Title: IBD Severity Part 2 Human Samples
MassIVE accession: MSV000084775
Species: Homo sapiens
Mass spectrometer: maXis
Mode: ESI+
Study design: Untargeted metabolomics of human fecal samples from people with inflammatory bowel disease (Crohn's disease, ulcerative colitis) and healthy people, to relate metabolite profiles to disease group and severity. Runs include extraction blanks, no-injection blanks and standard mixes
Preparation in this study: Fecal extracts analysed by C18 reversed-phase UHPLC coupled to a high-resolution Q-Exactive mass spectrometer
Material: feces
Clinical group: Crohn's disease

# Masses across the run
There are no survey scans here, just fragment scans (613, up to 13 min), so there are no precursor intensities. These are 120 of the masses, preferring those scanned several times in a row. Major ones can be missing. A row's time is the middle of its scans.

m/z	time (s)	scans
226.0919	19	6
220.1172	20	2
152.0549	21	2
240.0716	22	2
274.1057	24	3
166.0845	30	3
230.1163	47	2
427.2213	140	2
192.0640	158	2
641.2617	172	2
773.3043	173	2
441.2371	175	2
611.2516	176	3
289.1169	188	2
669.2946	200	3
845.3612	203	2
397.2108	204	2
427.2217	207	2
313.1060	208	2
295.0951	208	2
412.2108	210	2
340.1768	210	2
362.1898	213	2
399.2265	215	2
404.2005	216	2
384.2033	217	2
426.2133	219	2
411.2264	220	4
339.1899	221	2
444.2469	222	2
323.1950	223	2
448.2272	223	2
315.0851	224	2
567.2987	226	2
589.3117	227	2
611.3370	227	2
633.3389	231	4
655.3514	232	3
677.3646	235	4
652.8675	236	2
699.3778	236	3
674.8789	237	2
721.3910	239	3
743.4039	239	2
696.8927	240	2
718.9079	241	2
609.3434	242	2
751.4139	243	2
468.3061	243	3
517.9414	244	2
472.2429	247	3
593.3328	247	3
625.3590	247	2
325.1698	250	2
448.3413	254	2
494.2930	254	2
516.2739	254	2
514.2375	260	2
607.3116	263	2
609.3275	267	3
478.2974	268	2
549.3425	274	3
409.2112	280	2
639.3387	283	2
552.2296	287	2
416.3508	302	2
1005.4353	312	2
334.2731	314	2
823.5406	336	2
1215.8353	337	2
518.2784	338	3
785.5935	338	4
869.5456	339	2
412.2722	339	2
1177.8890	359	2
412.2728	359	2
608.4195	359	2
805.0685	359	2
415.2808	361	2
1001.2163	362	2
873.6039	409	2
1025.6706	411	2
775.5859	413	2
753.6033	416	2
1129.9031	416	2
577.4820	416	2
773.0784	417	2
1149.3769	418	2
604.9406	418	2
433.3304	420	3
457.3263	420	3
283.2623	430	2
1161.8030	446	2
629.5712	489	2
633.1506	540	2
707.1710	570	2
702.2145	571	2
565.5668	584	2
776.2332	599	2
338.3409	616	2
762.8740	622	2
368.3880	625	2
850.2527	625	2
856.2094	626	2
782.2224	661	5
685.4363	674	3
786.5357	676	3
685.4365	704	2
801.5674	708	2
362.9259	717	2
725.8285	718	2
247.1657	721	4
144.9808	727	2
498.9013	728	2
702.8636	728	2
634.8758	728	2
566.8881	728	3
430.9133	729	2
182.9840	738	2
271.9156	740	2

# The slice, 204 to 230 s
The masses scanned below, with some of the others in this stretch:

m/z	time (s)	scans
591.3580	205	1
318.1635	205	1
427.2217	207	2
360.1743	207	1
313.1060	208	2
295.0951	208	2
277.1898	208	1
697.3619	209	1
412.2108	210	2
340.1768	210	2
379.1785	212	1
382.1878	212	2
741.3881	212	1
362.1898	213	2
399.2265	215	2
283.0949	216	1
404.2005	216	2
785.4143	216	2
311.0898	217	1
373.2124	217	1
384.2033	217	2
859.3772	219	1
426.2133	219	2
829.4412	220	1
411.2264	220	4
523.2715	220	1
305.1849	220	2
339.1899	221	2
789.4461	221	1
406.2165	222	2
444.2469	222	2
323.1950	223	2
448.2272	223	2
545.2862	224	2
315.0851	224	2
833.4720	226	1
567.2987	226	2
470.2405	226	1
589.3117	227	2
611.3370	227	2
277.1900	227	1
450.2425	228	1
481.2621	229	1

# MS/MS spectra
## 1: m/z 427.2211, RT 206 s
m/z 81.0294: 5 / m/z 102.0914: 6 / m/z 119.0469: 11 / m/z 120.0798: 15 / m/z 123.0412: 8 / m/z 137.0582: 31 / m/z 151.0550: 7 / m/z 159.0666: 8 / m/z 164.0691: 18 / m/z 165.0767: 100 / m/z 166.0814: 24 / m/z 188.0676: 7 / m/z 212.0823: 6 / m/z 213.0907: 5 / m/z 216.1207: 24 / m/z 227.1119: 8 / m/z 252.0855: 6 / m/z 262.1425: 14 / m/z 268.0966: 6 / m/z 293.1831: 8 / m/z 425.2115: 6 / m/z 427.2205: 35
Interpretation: Tentative formulas, best first: C24H31N2O5+ 0.27. Fragments with one fitting formula: 120.0798 C8H10N+.

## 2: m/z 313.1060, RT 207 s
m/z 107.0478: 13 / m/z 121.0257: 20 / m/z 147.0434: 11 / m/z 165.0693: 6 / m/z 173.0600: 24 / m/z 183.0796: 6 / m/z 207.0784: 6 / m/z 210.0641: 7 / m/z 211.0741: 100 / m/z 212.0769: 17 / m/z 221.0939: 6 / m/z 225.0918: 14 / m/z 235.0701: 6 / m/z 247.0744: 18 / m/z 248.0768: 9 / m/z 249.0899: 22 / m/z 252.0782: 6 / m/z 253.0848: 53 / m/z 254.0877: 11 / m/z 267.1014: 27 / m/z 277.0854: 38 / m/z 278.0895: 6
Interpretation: Composition C18H17O5+; not identified further. (p = 1.00).
Assigned peaks: 107.0478 C7H7O+ | 121.0257 C7H5O2+ (loss of C11H12O3) | 147.0434 C9H7O2+ (loss of C9H10O3) | 165.0693 C13H9+ (loss of C5H8O5) | 183.0796 C13H11O+ (loss of C5H6O4) | 207.0784 C15H11O+ (loss of C3H6O4) | 211.0741 C14H11O2+ (loss of C4H6O3) | 221.0939 C16H13O+ (loss of C2H4O4) | 247.0744 C17H11O2+ | 249.0899 C17H13O2+ (loss of CH2O2 + H2O) | 253.0848 C16H13O3+ (loss of C2H4O2) | 267.1014 C17H15O3+ (loss of CH2O2) | 277.0854 C18H13O3+ (loss of 2 H2O)

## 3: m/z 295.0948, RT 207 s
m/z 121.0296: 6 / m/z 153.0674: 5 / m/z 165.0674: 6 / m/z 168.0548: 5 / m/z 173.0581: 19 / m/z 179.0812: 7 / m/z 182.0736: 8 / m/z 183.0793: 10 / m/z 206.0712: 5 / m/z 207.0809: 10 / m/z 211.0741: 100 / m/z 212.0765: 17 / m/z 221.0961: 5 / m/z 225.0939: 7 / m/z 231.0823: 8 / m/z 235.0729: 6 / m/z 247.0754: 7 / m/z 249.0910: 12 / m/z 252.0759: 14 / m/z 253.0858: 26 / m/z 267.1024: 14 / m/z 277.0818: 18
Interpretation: Composition C18H15O4+; not identified further. (p = 0.97).
Assigned peaks: 153.0674 C12H9+ (loss of C6H6O4) | 165.0674 C13H9+ (loss of C5H6O4) | 173.0581 C11H9O2+ (loss of C7H6O2) | 183.0793 C13H11O+ (loss of C5H4O3) | 211.0741 C14H11O2+ (loss of C4H4O2) | 221.0961 C16H13O+ (loss of C2H2O3) | 235.0729 C16H11O2+ (loss of C2H4O2) | 247.0754 C17H11O2+ (loss of CH4O2) | 249.0910 C17H13O2+ (loss of CH2O2) | 253.0858 C16H13O3+ (loss of C2H2O) | 277.0818 C18H13O3+ (loss of H2O)

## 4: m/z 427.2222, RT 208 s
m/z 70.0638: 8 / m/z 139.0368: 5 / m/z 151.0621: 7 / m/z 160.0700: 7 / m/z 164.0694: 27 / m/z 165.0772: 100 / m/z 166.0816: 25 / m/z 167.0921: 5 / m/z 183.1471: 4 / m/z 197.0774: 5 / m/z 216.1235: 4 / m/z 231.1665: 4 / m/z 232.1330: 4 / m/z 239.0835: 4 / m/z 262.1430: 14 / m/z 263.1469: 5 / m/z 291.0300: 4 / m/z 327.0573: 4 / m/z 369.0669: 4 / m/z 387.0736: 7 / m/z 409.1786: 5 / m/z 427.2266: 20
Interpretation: Tentative formulas, best first: C24H31N2O5+ 0.31. Fragments with one fitting formula: 70.0638 C4H8N+.

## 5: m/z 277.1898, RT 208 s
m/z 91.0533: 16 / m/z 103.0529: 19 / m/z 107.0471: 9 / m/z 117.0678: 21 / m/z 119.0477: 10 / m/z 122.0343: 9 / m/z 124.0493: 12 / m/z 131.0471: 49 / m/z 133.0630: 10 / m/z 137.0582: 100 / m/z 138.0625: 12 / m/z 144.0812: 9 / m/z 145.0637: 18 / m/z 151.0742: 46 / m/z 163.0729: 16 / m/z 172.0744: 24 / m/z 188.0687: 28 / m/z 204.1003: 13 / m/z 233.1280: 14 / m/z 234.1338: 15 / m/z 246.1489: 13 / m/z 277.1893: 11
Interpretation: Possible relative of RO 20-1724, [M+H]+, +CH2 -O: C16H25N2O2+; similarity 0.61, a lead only. Tentative formulas, best first: C16H25N2O2+ 0.36.

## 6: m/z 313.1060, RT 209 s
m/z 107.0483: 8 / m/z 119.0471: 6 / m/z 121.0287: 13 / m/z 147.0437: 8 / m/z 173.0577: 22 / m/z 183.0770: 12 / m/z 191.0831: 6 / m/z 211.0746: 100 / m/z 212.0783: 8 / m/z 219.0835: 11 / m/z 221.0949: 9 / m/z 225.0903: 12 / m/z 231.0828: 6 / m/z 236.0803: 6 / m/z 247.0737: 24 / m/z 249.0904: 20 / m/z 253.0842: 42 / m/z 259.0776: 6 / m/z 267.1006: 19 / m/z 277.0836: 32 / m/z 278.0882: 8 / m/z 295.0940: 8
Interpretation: C18H17O5+; most likely C18H16O5 as [M+H]+. No structure assigned. (p = 0.74).
Assigned peaks: 107.0483 C7H7O+ | 119.0471 C8H7O+ (loss of C10H10O4) | 121.0287 C7H5O2+ (loss of C11H12O3) | 147.0437 C9H7O2+ (loss of C9H10O3) | 173.0577 C11H9O2+ (loss of C7H8O3) | 183.0770 C13H11O+ (loss of C5H6O4) | 191.0831 C15H11+ (loss of C3H6O5) | 211.0746 C14H11O2+ (loss of C4H6O3) | 221.0949 C16H13O+ (loss of C2H4O4) | 225.0903 C15H13O2+ (loss of C3H4O3) | 247.0737 C17H11O2+ | 249.0904 C17H13O2+ (loss of CH2O2 + H2O) | 253.0842 C16H13O3+ (loss of C2H4O2) | 267.1006 C17H15O3+ (loss of CH2O2) | 277.0836 C18H13O3+ (loss of 2 H2O) | 295.0940 C18H15O4+ (loss of H2O)

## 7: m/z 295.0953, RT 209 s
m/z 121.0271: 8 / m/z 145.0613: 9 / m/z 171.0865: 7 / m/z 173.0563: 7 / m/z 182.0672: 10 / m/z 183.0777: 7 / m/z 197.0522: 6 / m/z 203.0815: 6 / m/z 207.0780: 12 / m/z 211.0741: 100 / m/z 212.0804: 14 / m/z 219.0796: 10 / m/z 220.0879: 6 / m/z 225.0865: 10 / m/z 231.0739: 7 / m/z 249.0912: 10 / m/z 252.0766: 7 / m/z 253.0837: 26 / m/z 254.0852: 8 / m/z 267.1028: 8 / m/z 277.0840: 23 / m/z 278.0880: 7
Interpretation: Appears at about the same time as scan 6, and the two masses fit one molecule, C18H16O5, as [M+H]+ there and [M+H-H2O]+ here. So this ion is probably C18H15O4+.
Assigned peaks: 121.0271 C7H5O2+ (loss of C11H10O2) | 173.0563 C11H9O2+ (loss of C7H6O2) | 183.0777 C13H11O+ (loss of C5H4O3) | 203.0815 C16H11+ (loss of C2H4O4) | 207.0780 C15H11O+ (loss of C3H4O3) | 211.0741 C14H11O2+ (loss of C4H4O2) | 219.0796 C16H11O+ (loss of C2H4O3) | 225.0865 C15H13O2+ (loss of C3H2O2) | 249.0912 C17H13O2+ (loss of CH2O2) | 253.0837 C16H13O3+ (loss of C2H2O) | 277.0840 C18H13O3+ (loss of H2O)

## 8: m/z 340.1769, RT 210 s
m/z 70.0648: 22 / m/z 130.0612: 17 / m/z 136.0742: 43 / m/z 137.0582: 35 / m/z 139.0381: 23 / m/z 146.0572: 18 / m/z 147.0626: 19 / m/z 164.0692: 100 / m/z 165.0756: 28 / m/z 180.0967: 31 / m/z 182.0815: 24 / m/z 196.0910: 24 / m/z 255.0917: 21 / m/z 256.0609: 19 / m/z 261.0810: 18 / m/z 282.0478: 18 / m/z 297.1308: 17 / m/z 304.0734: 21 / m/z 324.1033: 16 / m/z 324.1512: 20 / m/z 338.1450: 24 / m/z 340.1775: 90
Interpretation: Tentative formulas, best first: C17H26NO6+ 0.09. Fragments with one fitting formula: 70.0648 C4H8N+. Possible markers: 70.0648 (proline immonium).

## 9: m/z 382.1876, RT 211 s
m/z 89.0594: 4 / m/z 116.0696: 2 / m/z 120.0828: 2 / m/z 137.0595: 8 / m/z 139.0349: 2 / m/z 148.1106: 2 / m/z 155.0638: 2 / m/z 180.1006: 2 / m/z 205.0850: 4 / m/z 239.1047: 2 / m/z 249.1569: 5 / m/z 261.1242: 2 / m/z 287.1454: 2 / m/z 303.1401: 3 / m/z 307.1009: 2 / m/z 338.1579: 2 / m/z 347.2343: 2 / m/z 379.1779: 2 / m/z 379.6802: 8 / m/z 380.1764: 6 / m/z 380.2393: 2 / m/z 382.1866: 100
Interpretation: Fragments with one fitting formula: 116.0696 C5H10NO2+, 89.0594 C4H9O2+. Possible markers: 89.0594 (polyethylene glycol unit).

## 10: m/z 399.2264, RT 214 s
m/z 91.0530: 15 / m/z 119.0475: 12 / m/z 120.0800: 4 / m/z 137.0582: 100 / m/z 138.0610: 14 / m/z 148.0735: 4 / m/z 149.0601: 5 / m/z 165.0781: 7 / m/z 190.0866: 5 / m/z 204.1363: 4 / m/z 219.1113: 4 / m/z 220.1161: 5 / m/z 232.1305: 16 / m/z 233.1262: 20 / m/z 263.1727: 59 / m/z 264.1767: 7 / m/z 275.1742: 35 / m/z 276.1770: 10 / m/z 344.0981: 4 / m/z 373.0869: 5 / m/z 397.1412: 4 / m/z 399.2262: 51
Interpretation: C23H31N2O4+; most likely C23H30N2O4 as [M+H]+. No structure assigned. (p = 0.76).
Assigned peaks: 91.0530 C7H7+ | 119.0475 C8H7O+ | 137.0582 C8H9O2+ | 232.1305 C14H18NO2+ (loss of C9H13NO2) | 233.1262 C13H17N2O2+ (loss of C10H14O2) | 263.1727 C15H23N2O2+ (loss of C8H8O2) | 399.2262 precursor

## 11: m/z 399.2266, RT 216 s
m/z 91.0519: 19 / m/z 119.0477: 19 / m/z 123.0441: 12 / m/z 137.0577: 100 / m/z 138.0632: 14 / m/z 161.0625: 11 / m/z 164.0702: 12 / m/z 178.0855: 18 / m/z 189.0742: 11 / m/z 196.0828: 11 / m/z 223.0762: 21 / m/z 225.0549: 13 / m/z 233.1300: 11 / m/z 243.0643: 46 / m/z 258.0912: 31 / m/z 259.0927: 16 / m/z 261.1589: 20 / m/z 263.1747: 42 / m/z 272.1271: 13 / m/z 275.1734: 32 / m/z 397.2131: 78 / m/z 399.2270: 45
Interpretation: C23H31N2O4+; most likely C23H30N2O4 as [M+H]+. No structure assigned. This scan alone may not settle the call. (p = 0.73).
Assigned peaks: 91.0519 C7H7+ | 119.0477 C8H7O+ | 123.0441 C7H7O2+ | 137.0577 C8H9O2+ | 164.0702 C9H10NO2+ | 178.0855 C10H12NO2+ | 233.1300 C18H17+ (loss of C5H14N2O4) | 243.0643 C14H11O4+ (loss of C9H20N2) | 259.0927 C15H15O4+ (loss of C8H16N2) | 272.1271 C16H18NO3+ (loss of C7H13NO) | 275.1734 C16H23N2O2+ (loss of C7H8O2) | 399.2270 precursor

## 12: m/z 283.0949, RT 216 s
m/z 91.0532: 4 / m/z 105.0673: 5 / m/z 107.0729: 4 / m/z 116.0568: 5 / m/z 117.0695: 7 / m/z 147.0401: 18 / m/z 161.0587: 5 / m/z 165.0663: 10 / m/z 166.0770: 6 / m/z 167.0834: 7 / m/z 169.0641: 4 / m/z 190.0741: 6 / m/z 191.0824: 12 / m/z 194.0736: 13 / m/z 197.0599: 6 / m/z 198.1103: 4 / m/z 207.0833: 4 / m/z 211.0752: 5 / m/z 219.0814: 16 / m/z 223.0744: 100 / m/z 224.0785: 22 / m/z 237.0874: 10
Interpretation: C17H15O4+; most likely C17H14O4 as [M+H]+. No structure assigned. (p = 0.89).
Assigned peaks: 91.0532 C7H7+ (loss of C10H8O4) | 105.0673 C8H9+ (loss of C9H6O4) | 117.0695 C9H9+ (loss of C8H6O4) | 161.0587 C10H9O2+ (loss of C7H6O2) | 167.0834 C13H11+ (loss of C4H4O4) | 191.0824 C15H11+ (loss of C2H4O4) | 197.0599 C13H9O2+ (loss of C4H6O2) | 211.0752 C14H11O2+ (loss of C3H4O2) | 223.0744 C15H11O2+ (loss of C2H4O2) | 237.0874 C16H13O2+ (loss of CH2O2)

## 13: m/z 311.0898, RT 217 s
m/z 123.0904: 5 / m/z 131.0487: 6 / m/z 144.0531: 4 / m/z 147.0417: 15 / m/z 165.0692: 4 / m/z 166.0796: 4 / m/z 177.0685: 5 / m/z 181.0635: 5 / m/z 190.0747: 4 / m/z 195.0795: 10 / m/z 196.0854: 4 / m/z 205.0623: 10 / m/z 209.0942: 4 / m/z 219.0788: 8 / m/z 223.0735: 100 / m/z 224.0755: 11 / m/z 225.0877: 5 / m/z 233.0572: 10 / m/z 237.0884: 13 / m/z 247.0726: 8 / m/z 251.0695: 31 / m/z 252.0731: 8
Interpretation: Composition C18H15O5+; not identified further. (p = 0.99).
Assigned peaks: 131.0487 C9H7O+ (loss of C9H8O4) | 147.0417 C9H7O2+ (loss of C9H8O3) | 165.0692 C13H9+ (loss of C5H6O5) | 177.0685 C14H9+ (loss of C4H6O5) | 181.0635 C13H9O+ (loss of C5H6O4) | 195.0795 C14H11O+ (loss of C4H4O4) | 205.0623 C15H9O+ (loss of C3H6O4) | 209.0942 C15H13O+ (loss of C3H2O4) | 219.0788 C16H11O+ (loss of C2H4O4) | 223.0735 C15H11O2+ (loss of C3H4O3) | 225.0877 C15H13O2+ (loss of C3H2O3) | 233.0572 C16H9O2+ (loss of C2H6O3) | 237.0884 C16H13O2+ (loss of C2H2O3) | 247.0726 C17H11O2+ (loss of CH2O2 + H2O) | 251.0695 C16H11O3+ (loss of C2H4O2)

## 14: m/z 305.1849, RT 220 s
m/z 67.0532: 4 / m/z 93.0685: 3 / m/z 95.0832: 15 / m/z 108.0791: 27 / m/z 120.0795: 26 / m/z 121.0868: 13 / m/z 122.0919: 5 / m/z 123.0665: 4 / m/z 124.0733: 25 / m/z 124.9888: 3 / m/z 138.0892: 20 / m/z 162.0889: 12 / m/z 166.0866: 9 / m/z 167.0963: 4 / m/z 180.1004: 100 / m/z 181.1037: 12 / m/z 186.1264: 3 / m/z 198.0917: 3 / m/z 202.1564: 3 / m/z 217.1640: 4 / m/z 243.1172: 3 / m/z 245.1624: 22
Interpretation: Best ion formula, uncertain: C17H25N2O3+. (p = 0.66).
Assigned peaks: 67.0532 C5H7+ | 95.0832 C7H11+ | 108.0791 C7H10N+ (loss of C10H15NO3) | 120.0795 C8H10N+ (loss of C9H15NO3) | 124.0733 C7H10NO+ (loss of C10H15NO2) | 138.0892 C8H12NO+ (loss of C9H13NO2) | 162.0889 C10H12NO+ (loss of C7H13NO2) | 180.1004 C10H14NO2+ (loss of C7H11NO) | 245.1624 C15H21N2O+ (loss of C2H4O2)

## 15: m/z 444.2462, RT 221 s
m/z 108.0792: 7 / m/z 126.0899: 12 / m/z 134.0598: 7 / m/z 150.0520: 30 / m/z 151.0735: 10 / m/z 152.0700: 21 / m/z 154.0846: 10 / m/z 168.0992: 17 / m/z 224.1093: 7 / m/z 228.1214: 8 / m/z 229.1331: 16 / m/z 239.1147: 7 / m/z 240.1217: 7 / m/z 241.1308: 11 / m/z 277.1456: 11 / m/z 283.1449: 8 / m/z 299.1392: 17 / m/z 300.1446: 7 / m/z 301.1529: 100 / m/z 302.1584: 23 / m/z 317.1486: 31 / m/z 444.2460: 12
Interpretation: Best ion formula, uncertain: C24H34N3O5+. (p = 0.76).
Assigned peaks: 108.0792 C7H10N+ | 126.0899 C7H12NO+ | 134.0598 C8H8NO+ | 150.0520 C8H8NO2+ | 151.0735 C9H11O2+ | 152.0700 C8H10NO2+ | 154.0846 C8H12NO2+ | 168.0992 C9H14NO2+ | 228.1214 C11H18NO4+ | 229.1331 C14H17N2O+ | 239.1147 C15H15N2O+ | 240.1217 C12H18NO4+ | 241.1308 C15H17N2O+ | 283.1449 C22H19+ | 444.2460 precursor

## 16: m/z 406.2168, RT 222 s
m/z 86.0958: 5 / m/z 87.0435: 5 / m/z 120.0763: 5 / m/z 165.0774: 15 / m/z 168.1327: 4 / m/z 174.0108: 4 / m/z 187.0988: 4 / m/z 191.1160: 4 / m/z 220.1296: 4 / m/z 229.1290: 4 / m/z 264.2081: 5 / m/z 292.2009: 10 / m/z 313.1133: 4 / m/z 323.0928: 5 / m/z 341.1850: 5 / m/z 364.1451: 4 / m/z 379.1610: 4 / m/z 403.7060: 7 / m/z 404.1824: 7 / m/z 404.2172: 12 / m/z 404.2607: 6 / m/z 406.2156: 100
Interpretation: Fragments with one fitting formula: 87.0435 C4H7O2+, 86.0958 C5H12N+. Possible markers: 86.0958 (leucine or isoleucine immonium).

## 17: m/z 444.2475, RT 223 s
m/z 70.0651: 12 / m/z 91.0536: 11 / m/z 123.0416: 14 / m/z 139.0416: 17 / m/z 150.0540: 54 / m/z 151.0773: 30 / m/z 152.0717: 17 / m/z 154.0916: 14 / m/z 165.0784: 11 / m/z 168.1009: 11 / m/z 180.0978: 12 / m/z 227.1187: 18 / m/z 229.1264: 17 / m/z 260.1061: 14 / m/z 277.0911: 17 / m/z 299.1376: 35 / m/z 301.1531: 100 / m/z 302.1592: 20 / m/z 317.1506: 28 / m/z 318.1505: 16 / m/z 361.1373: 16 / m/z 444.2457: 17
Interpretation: Best ion formula, uncertain: C24H34N3O5+. This scan alone may not settle the call. (p = 0.75).
Assigned peaks: 70.0651 C4H8N+ | 91.0536 C7H7+ | 150.0540 C8H8NO2+ | 168.1009 C9H14NO2+ | 317.1506 C22H21O2+ | 444.2457 precursor

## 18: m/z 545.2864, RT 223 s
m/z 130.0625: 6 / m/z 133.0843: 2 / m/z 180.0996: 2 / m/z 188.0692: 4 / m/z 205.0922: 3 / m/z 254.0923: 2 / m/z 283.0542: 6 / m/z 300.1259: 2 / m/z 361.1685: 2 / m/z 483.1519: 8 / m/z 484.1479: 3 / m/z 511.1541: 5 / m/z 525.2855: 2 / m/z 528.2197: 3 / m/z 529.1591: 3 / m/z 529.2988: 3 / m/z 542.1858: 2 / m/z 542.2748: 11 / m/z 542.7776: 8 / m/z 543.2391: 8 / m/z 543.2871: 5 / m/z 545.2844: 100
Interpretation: Best ion formula, uncertain: C30H37N6O4+. This spectrum alone may not be enough to confirm it.

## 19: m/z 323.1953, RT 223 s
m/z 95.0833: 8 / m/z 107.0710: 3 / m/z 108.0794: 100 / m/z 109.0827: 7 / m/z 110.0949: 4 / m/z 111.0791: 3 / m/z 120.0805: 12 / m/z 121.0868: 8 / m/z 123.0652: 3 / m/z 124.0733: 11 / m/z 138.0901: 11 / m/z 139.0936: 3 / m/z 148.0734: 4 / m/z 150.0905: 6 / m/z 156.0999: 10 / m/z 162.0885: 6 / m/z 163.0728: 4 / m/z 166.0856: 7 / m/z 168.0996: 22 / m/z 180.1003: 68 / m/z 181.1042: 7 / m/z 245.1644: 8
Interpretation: Best ion formula, uncertain: C17H27N2O4+. (p = 0.64).
Assigned peaks: 95.0833 C7H11+ | 108.0794 C7H10N+ | 120.0805 C8H10N+ | 124.0733 C7H10NO+ (loss of C10H17NO3) | 138.0901 C8H12NO+ (loss of C9H15NO3) | 148.0734 C9H10NO+ (loss of C8H17NO3) | 150.0905 C9H12NO+ (loss of C8H15NO3) | 156.0999 C8H14NO2+ (loss of C9H13NO2) | 162.0885 C10H12NO+ (loss of C7H15NO3) | 166.0856 C9H12NO2+ (loss of C8H15NO2) | 168.0996 C9H14NO2+ (loss of C8H13NO2) | 180.1003 C10H14NO2+ (loss of C7H13NO2) | 245.1644 C15H21N2O+ (loss of C2H6O3)

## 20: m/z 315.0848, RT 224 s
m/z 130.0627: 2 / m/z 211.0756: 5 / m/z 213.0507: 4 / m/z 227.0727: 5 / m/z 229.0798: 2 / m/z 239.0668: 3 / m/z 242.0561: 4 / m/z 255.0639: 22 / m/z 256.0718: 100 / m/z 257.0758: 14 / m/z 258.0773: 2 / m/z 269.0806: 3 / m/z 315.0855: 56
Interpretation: C17H15O6+; most likely C17H14O6 as [M+H]+. No structure assigned. (p = 0.94).
Assigned peaks: 255.0639 C15H11O4+ (loss of C2H4O2) | 315.0855 precursor
Structure candidates for C17H14O6 [M+H]+, most likely first: COc1ccc2c(c1)c(=O)oc1c(C)c(OCC(=O)O)ccc12 (0.44) | none of these (0.56)

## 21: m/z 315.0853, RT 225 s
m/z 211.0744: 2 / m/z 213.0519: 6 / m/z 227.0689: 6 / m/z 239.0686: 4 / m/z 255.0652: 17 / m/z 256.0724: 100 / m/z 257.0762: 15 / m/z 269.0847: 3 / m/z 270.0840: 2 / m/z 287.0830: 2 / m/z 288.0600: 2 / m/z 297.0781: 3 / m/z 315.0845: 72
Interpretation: C17H15O6+; most likely C17H14O6 as [M+H]+. No structure assigned. (p = 0.95).
Assigned peaks: 213.0519 C13H9O3+ (loss of C4H6O3) | 227.0689 C14H11O3+ (loss of C3H4O3) | 239.0686 C15H11O3+ (loss of C2H4O3) | 255.0652 C15H11O4+ (loss of C2H4O2) | 315.0845 precursor
Structure candidates for C17H14O6 [M+H]+, most likely first: COc1ccc2c(c1)c(=O)oc1c(C)c(OCC(=O)O)ccc12 (0.44) | none of these (0.56)

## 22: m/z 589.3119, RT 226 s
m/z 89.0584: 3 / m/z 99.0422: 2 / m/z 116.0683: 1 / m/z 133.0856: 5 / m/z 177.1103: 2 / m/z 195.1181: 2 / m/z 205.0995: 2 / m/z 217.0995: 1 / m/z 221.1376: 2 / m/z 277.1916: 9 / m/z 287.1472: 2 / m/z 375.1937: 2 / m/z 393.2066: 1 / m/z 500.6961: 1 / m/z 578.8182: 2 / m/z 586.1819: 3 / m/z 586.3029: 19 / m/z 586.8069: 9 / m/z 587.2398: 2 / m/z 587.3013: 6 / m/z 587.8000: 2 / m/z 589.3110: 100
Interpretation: Fragments with one fitting formula: 116.0683 C5H10NO2+, 89.0584 C4H9O2+.

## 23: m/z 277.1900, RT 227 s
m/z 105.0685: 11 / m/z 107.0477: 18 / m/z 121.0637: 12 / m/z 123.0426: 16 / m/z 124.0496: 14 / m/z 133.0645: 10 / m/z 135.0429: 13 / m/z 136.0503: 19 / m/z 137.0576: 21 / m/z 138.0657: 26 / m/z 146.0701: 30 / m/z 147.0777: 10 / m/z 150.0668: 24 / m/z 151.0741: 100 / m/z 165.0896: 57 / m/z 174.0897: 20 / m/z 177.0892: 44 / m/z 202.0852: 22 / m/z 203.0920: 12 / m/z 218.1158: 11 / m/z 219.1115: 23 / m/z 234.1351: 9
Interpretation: Tentative formulas, best first: C16H25N2O2+ 0.87. If right, neutral C16H24N2O2, [M+H]+. If C16H25N2O2+: assigned product ions: 219.1115 C12H15N2O2+, 218.1158 C13H16NO2+, 177.0892 C11H13O2+, 174.0897 C11H12NO+, 165.0896 C10H13O2+, 151.0741 C9H11O2+, 147.0777 C10H11O+, 137.0576 C8H9O2+, 135.0429 C8H7O2+, 133.0645 C9H9O+, 123.0426 C7H7O2+, 121.0637 C8H9O+, 107.0477 C7H7O+, 105.0685 C8H9+. Neutral losses: C3H9N to 218.1158.

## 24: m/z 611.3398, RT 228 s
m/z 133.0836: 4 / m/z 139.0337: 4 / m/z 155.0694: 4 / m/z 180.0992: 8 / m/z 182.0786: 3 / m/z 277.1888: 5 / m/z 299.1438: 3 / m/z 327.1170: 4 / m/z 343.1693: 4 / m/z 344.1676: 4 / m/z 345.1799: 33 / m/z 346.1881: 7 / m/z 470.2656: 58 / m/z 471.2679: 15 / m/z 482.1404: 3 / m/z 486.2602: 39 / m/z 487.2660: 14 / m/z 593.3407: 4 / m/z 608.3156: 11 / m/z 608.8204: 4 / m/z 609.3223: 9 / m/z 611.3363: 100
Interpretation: Best ion formula, uncertain: C33H47N4O7+. (p = 0.64).
Assigned peaks: 139.0337 C2H7N2O5+ | 155.0694 C8H11O3+ | 180.0992 C10H14NO2+ | 182.0786 C9H12NO3+ | 277.1888 C16H25N2O2+ | 299.1438 C15H23O6+ | 344.1676 C16H26NO7+ | 346.1881 C22H24N3O+ | 470.2656 C31H36NO3+ | 611.3363 precursor

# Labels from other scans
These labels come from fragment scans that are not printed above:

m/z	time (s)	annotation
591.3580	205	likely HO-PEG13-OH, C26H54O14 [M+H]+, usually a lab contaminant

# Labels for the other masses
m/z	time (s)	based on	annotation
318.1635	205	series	likely a PEG-type polymer or detergent, one of a series 44.026 Da apart in neutral mass
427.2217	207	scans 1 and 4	unknown
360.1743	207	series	likely a PEG-type polymer or detergent, one of a series 44.026 Da apart in neutral mass
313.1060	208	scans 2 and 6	probably C18H16O5 [M+H]+
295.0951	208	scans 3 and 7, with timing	probably [M+H-H2O]+ of the molecule that gives 313.1060 (C18H16O5)
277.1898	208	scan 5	unknown
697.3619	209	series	likely a PEG-type polymer or detergent, one of a series 44.026 Da apart in neutral mass
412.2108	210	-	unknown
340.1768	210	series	likely a PEG-type polymer or detergent, one of a series 44.026 Da apart in neutral mass
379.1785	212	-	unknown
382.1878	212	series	likely a PEG-type polymer or detergent, one of a series 44.026 Da apart in neutral mass
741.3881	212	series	likely a PEG-type polymer or detergent, one of a series 44.026 Da apart in neutral mass
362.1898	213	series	likely a PEG-type polymer or detergent, one of a series 44.026 Da apart in neutral mass
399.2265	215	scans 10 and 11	probably C23H30N2O4 [M+H]+
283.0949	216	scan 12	probably C17H14O4 [M+H]+
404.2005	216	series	likely a PEG-type polymer or detergent, one of a series 44.026 Da apart in neutral mass
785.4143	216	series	likely a PEG-type polymer or detergent, one of a series 44.026 Da apart in neutral mass
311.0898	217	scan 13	C18H15O5+
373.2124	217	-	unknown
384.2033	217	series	likely a PEG-type polymer or detergent, one of a series 44.026 Da apart in neutral mass
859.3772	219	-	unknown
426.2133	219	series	likely a PEG-type polymer or detergent, one of a series 44.026 Da apart in neutral mass
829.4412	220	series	likely a PEG-type polymer or detergent, one of a series 44.026 Da apart in neutral mass
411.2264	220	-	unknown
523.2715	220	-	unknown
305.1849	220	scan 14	tentatively C17H25N2O3+
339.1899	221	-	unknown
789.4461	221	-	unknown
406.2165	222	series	likely a PEG-type polymer or detergent, one of a series 44.026 Da apart in neutral mass
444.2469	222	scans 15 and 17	tentatively C24H34N3O5+
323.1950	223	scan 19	tentatively C17H27N2O4+
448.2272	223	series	likely a PEG-type polymer or detergent, one of a series 44.026 Da apart in neutral mass
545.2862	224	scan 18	tentatively C30H37N6O4+
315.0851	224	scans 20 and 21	probably C17H14O6 [M+H]+
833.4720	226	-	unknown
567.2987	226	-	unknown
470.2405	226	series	likely a PEG-type polymer or detergent, one of a series 44.026 Da apart in neutral mass
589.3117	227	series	likely a PEG-type polymer or detergent, one of a series 44.026 Da apart in neutral mass
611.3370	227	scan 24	tentatively C33H47N4O7+
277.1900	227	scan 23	unknown
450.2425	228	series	likely a PEG-type polymer or detergent, one of a series 44.026 Da apart in neutral mass
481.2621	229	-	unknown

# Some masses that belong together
- At 208 s, 2 masses probably come from one molecule, C18H16O5: 313.1060 [M+H]+ and 295.0951 [M+H-H2O]+.